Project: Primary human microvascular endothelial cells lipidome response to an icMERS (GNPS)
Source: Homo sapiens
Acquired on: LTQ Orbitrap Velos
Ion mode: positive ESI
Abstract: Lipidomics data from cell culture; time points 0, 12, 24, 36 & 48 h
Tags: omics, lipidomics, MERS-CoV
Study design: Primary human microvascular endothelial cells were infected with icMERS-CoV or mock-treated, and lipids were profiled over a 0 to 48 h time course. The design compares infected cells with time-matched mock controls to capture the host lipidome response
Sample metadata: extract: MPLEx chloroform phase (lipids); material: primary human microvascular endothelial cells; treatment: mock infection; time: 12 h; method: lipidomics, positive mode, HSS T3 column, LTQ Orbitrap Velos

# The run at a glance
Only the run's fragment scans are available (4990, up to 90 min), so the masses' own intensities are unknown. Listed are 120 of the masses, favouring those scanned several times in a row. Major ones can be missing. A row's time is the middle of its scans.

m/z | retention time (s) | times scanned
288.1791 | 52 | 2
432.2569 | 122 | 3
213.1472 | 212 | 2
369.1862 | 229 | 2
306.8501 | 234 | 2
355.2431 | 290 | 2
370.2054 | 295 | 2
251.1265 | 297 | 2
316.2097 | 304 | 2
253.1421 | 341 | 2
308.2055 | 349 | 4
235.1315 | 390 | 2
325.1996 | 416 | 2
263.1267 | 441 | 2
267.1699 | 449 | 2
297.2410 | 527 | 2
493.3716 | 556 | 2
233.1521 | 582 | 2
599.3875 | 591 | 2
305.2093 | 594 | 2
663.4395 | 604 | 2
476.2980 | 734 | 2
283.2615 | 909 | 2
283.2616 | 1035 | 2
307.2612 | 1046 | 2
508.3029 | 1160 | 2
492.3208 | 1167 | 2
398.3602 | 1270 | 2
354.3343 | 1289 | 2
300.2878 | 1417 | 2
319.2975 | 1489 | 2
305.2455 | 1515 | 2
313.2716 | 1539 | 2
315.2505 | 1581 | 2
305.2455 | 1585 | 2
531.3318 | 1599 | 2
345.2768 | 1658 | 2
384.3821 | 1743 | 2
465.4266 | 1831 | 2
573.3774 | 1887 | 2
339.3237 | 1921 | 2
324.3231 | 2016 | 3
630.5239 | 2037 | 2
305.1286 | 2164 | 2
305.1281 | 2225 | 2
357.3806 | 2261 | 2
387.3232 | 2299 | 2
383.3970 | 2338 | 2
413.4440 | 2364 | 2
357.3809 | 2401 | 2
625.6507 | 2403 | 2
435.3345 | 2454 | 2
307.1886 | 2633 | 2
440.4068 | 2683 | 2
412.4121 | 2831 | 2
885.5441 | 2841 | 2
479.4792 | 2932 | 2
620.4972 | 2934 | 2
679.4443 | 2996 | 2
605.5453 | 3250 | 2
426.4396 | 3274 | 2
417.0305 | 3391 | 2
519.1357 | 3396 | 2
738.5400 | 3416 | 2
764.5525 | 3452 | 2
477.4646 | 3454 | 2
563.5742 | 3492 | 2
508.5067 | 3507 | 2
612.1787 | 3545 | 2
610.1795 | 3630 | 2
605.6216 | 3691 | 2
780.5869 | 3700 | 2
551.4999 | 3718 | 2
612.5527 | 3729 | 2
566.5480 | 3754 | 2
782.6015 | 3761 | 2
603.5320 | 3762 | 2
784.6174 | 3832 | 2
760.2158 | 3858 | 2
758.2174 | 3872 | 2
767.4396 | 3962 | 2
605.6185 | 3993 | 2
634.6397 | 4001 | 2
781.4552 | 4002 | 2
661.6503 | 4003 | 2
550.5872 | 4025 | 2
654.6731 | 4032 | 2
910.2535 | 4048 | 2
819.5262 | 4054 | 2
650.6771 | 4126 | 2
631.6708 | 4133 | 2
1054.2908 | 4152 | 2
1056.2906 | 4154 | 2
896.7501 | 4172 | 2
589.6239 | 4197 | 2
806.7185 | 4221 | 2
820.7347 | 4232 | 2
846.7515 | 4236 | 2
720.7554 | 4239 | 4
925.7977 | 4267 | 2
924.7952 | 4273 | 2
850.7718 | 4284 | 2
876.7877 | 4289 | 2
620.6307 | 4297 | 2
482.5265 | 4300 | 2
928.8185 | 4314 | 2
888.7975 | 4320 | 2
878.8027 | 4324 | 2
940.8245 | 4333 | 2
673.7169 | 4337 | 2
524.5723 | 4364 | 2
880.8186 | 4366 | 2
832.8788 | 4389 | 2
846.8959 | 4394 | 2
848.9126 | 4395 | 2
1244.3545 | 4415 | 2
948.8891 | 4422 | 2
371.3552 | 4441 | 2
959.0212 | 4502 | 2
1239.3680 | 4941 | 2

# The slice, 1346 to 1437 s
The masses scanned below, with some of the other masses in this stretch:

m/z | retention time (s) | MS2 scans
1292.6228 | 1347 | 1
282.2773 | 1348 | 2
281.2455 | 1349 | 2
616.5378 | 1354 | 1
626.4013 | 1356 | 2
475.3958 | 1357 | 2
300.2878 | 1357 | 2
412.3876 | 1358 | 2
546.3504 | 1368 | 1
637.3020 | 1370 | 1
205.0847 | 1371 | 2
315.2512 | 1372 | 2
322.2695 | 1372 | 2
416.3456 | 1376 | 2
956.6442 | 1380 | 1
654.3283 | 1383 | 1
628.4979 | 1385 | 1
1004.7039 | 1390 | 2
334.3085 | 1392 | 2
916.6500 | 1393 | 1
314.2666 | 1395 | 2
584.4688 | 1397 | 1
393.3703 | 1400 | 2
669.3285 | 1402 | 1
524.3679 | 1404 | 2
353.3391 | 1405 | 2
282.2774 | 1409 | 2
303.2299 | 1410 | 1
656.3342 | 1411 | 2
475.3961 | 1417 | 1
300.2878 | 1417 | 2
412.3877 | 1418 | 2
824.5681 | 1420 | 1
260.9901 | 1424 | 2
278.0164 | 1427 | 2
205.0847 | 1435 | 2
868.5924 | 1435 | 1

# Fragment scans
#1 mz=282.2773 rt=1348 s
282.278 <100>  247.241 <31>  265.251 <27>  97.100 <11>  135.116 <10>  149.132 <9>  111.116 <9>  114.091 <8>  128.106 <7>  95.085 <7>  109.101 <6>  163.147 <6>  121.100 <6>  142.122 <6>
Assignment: Losses from the precursor: NH3 to 265.251, H2O + NH3 to 247.241. Fragments: 265.251 C18H33O+, 247.241 C18H31+. A weak lead: FA 18:1 amide, C18H35NO, [M+H]+.

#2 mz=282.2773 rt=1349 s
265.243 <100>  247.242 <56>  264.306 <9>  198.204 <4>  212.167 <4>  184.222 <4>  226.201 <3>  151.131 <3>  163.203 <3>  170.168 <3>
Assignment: Losses from the precursor: H2O + NH3 to 247.242. Tentative composition C18H36NO+. Much of the strong signal is not assigned to this ion.

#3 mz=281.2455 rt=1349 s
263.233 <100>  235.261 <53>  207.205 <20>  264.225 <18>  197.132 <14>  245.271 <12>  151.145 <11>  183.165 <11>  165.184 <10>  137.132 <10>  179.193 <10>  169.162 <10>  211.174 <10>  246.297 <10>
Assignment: Tentative composition C18H33O2+. Much of the strong signal is not assigned to this ion.

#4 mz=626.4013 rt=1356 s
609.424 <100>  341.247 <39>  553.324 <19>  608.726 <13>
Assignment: Composition C37H56NO7+; not identified further. A better scan would help confirm this. Much of the strong signal is not assigned to this ion.

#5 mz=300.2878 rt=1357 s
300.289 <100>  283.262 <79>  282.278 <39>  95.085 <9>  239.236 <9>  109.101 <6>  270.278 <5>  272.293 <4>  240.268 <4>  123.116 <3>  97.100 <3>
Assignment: Losses from the precursor: NH3 to 283.262, H2O to 282.278. Fragment formulas: 283.262 C18H35O2+, 282.278 C18H36NO+, 270.278 C17H36NO+, 239.236 C16H31O+, 109.101 C8H13+, 95.085 C7H11+. [M+H]+ of C18H37NO2; a weak lead is Palmitoylethanolamide, CCCCCCCCCCCCCCCC(=O)NCCO or something close to it. Class: Organonitrogen compounds.

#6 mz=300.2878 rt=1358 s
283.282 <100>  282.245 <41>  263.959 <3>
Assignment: Composition C18H38NO2+; not identified further. Much of the strong signal is not assigned to this ion.

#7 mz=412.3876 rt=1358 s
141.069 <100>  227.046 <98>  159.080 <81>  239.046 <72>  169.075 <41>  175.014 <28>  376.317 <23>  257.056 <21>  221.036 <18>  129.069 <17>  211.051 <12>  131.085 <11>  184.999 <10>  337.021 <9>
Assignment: By mass alone: 141.069 C11H9+, 131.085 C10H11+, 129.069 C10H9+.

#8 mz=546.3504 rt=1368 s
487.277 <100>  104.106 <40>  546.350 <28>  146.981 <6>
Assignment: Losses from the precursor: C3H9N to 487.277. Peaks explained: 487.277 C23H45NaO7P+, 146.981 C2H5NaO4P+, 104.106 C5H14NO+. Likely the lipid LPC 18:0 (C26H54NO7P, [M+Na]+).

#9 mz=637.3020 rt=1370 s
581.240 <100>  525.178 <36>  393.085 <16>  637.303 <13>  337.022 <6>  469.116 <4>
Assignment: Losses from the precursor: C4H8 to 581.240. Formula candidates: C29H49O15+ 0.82. Top candidate: [M+H]+ of C29H48O15. Under C29H49O15+: assigned ions: 581.240 C25H41O15+, 525.178 C21H33O15+, 469.116 C17H25O15+, 393.085 C11H21O15+.

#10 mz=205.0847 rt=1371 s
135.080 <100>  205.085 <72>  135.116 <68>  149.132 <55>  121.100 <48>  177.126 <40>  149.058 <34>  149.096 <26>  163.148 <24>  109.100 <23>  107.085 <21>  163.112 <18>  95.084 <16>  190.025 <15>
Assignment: Peaks explained: 149.058 C9H9O2+, 135.080 C9H11O+, 121.100 C9H13+, 107.085 C8H11+. Tentative composition C12H13O3+.

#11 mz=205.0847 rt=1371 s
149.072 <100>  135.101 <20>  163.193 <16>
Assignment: Tentative composition C12H13O3+. A better scan would help confirm this. Much of the strong signal is not assigned to this ion.

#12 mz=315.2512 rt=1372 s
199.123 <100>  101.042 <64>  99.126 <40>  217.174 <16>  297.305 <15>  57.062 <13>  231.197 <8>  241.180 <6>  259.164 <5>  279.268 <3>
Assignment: Composition C18H35O4+; not identified further. A better scan would help confirm this. Much of the strong signal is not assigned to this ion.

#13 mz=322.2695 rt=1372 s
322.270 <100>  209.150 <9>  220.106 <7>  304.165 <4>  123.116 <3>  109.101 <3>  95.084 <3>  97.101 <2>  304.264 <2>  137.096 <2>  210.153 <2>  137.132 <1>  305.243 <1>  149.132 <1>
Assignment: Losses from the precursor: NH3 to 305.243. Likely Palmitoylethanolamide, CCCCCCCCCCCCCCCC(=O)NCCO or a close isomer (C18H37NO2, [M+Na]+). Another ion of the same compound would help confirm this.

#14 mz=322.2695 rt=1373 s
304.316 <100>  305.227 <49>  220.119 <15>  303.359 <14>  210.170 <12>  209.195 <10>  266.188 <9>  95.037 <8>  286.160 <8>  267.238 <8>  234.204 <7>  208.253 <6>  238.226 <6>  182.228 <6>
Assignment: Composition C18H37NNaO2+; not identified further. Another ion of the same compound would help confirm this.

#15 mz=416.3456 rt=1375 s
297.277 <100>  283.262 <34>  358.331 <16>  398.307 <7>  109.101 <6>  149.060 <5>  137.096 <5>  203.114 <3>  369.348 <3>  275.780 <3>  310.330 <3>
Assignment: Formula candidates: C22H46N3O4+ 0.75. Top candidate: [M+H]+ of C22H45N3O4. Under C22H46N3O4+: fragments: 358.331 C21H44NO3+, 297.277 C19H37O2+, 283.262 C18H35O2+, 137.096 C9H13O+, 109.101 C8H13+.

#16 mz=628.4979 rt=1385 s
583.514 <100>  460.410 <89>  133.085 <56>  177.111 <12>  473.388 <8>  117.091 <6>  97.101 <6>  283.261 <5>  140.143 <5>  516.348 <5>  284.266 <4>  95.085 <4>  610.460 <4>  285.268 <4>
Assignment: Peaks explained: 177.111 C8H17O4+, 133.085 C6H13O3+, 117.091 C6H13O2+, 97.101 C7H13+. Tentative composition C32H70NO10+.
Ranked candidates for C32H66O10 [M+NH4]+:
0.48 CCCCCCCCCCCCCCOCCOCCOCCOCCOCCOCCOCCOCCOCCO
0.52 something else

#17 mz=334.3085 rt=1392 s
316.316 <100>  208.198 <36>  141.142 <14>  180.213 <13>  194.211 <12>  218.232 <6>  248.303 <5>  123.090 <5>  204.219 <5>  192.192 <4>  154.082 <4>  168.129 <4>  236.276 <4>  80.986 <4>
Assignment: Composition C22H40NO+; not identified further. A better scan would help confirm this. Much of the strong signal is not assigned to this ion.

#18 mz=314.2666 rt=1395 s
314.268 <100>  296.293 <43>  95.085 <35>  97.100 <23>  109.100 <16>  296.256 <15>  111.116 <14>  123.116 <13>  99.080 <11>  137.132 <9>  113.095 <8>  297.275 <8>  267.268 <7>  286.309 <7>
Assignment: Losses from the precursor: H2O to 296.256. Fragments: 123.116 C9H15+, 111.116 C8H15+, 109.100 C8H13+, 99.080 C6H11O+, 97.100 C7H13+, 95.085 C7H11+. Composition C18H36NO3+; not identified further.

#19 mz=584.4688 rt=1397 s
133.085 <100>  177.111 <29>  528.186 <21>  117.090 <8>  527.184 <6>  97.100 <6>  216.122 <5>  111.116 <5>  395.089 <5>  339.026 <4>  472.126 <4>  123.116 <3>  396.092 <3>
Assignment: Assigned ions: 177.111 C8H17O4+, 133.085 C6H13O3+. Likely CCCCCCCCCCCCCCOCCOCCOCCOCCOCCOCCOCCOCCO or a close isomer (C30H62O9, [M+NH4]+).

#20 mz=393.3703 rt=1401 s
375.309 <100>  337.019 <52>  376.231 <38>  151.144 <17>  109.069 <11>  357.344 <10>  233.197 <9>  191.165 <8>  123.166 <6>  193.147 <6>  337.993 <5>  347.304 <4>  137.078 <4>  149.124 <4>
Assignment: Tentative composition C26H49O2+. A better scan would help confirm this. Much of the strong signal is not assigned to this ion.

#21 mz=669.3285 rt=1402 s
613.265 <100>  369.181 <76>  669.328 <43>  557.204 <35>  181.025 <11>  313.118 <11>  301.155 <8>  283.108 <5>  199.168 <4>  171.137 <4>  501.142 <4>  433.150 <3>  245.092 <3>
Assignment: Losses from the precursor: C4H8 to 613.265. Formula candidates: C41H46N2NaO5+ 0.09.

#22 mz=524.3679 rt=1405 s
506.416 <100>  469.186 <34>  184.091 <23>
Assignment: Composition C26H55NO7P+; not identified further. A better scan would help confirm this. Much of the strong signal is not assigned to this ion.

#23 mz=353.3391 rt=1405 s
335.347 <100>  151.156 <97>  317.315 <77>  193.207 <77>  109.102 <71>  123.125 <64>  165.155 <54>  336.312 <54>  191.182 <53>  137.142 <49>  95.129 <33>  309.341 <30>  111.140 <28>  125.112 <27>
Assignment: Composition C23H45O2+; not identified further. A better scan would help confirm this. Much of the strong signal is not assigned to this ion.

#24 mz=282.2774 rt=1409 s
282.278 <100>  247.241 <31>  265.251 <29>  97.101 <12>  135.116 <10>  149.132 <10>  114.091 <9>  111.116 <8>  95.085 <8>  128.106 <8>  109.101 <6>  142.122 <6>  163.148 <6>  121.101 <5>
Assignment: Losses from the precursor: NH3 to 265.251, H2O + NH3 to 247.241. Assigned ions: 265.251 C18H33O+, 247.241 C18H31+, 149.132 C11H17+, 135.116 C10H15+, 114.091 C6H12NO+, 97.101 C7H13+. A weak lead: FA 18:1 amide, C18H35NO, [M+H]+.

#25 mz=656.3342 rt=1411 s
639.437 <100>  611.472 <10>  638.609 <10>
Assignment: Tentative composition C33H54NO8P2+. What was isolated is the M+2 isotope of that ion.

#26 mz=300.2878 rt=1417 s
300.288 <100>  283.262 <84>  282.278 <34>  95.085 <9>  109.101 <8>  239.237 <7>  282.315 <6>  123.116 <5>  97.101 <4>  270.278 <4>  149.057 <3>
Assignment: Losses from the precursor: NH3 to 283.262, H2O to 282.278. Peaks explained: 283.262 C18H35O2+, 282.278 C18H36NO+, 109.101 C8H13+, 95.085 C7H11+. [M+H]+ of C18H37NO2; a weak lead is Palmitoylethanolamide, CCCCCCCCCCCCCCCC(=O)NCCO or something close to it. Class: Organonitrogen compounds.

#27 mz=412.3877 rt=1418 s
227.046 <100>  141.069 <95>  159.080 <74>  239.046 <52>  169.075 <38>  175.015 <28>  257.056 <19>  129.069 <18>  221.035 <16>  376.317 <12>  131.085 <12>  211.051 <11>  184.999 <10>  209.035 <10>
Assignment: By mass alone: 141.069 C11H9+, 131.085 C10H11+, 129.069 C10H9+.

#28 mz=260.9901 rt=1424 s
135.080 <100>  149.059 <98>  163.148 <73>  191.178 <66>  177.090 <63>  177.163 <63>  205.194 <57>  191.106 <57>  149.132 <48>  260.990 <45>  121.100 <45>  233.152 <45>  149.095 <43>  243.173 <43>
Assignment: No annotation.

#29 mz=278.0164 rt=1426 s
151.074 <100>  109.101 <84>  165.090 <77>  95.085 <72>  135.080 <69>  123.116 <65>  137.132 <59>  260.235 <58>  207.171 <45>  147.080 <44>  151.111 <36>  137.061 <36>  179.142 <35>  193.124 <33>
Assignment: No annotation.

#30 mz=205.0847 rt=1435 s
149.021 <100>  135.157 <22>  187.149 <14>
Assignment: Likely formula C12H12O3 ([M+H]+, ion C12H13O3+). Much of the strong signal is not assigned to this ion.

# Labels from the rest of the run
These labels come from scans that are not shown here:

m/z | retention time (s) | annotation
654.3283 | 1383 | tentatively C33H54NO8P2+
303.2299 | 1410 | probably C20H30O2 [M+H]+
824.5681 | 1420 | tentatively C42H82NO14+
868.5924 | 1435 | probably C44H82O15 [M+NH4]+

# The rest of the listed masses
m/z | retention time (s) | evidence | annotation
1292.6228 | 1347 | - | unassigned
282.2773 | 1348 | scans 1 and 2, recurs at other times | tentatively FA 18:1 amide, C18H35NO [M+H]+, usually a lab contaminant (perhaps background, or a peak's tail)
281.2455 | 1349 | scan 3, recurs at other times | tentatively C18H33O2+ (the spectrum may be mixed) (perhaps background, or a peak's tail)
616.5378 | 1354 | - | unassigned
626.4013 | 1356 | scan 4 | probably C37H56NO7+ (the spectrum may be mixed)
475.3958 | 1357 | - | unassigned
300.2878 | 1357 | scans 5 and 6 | tentatively Palmitoylethanolamide or an isomer, C18H37NO2 [M+H]+
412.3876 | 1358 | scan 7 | unassigned
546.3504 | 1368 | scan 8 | likely LPC 18:0, C26H54NO7P [M+Na]+
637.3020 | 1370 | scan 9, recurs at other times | unassigned (perhaps background, or a peak's tail)
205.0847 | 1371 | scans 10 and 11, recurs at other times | tentatively C12H13O3+ (perhaps background, or a peak's tail)
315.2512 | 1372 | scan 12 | probably C18H35O4+ (the spectrum may be mixed)
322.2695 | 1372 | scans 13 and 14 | likely Palmitoylethanolamide or an isomer, C18H37NO2 [M+Na]+
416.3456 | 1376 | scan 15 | unassigned
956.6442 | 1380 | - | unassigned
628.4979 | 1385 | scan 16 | tentatively C32H70NO10+
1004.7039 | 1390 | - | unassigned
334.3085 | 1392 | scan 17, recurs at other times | probably C22H40NO+ (the spectrum may be mixed) (perhaps background, or a peak's tail)
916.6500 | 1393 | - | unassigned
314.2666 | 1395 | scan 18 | C18H36NO3+
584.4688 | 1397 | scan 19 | likely CCCCCCCCCCCCCCOCCOCCOCCOCCOCCOCCOCCOCCO or an isomer, C30H62O9 [M+NH4]+, usually a lab contaminant
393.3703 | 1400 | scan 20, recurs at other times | tentatively C26H49O2+ (the spectrum may be mixed) (perhaps background, or a peak's tail)
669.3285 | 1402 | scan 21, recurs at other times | unassigned (perhaps background, or a peak's tail)
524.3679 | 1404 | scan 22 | probably C26H55NO7P+ (the spectrum may be mixed)
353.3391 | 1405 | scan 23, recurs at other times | probably C23H45O2+ (the spectrum may be mixed) (perhaps background, or a peak's tail)
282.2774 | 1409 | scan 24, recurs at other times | tentatively FA 18:1 amide, C18H35NO [M+H]+, usually a lab contaminant (perhaps background, or a peak's tail)
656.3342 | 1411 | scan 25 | perhaps an isotope peak of C33H54NO8P2+
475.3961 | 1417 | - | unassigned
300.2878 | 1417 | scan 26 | tentatively Palmitoylethanolamide or an isomer, C18H37NO2 [M+H]+
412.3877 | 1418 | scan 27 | unassigned
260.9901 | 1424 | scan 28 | unassigned
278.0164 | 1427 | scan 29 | unassigned
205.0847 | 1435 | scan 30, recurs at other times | probably C12H12O3 [M+H]+ (the spectrum may be mixed) (perhaps background, or a peak's tail)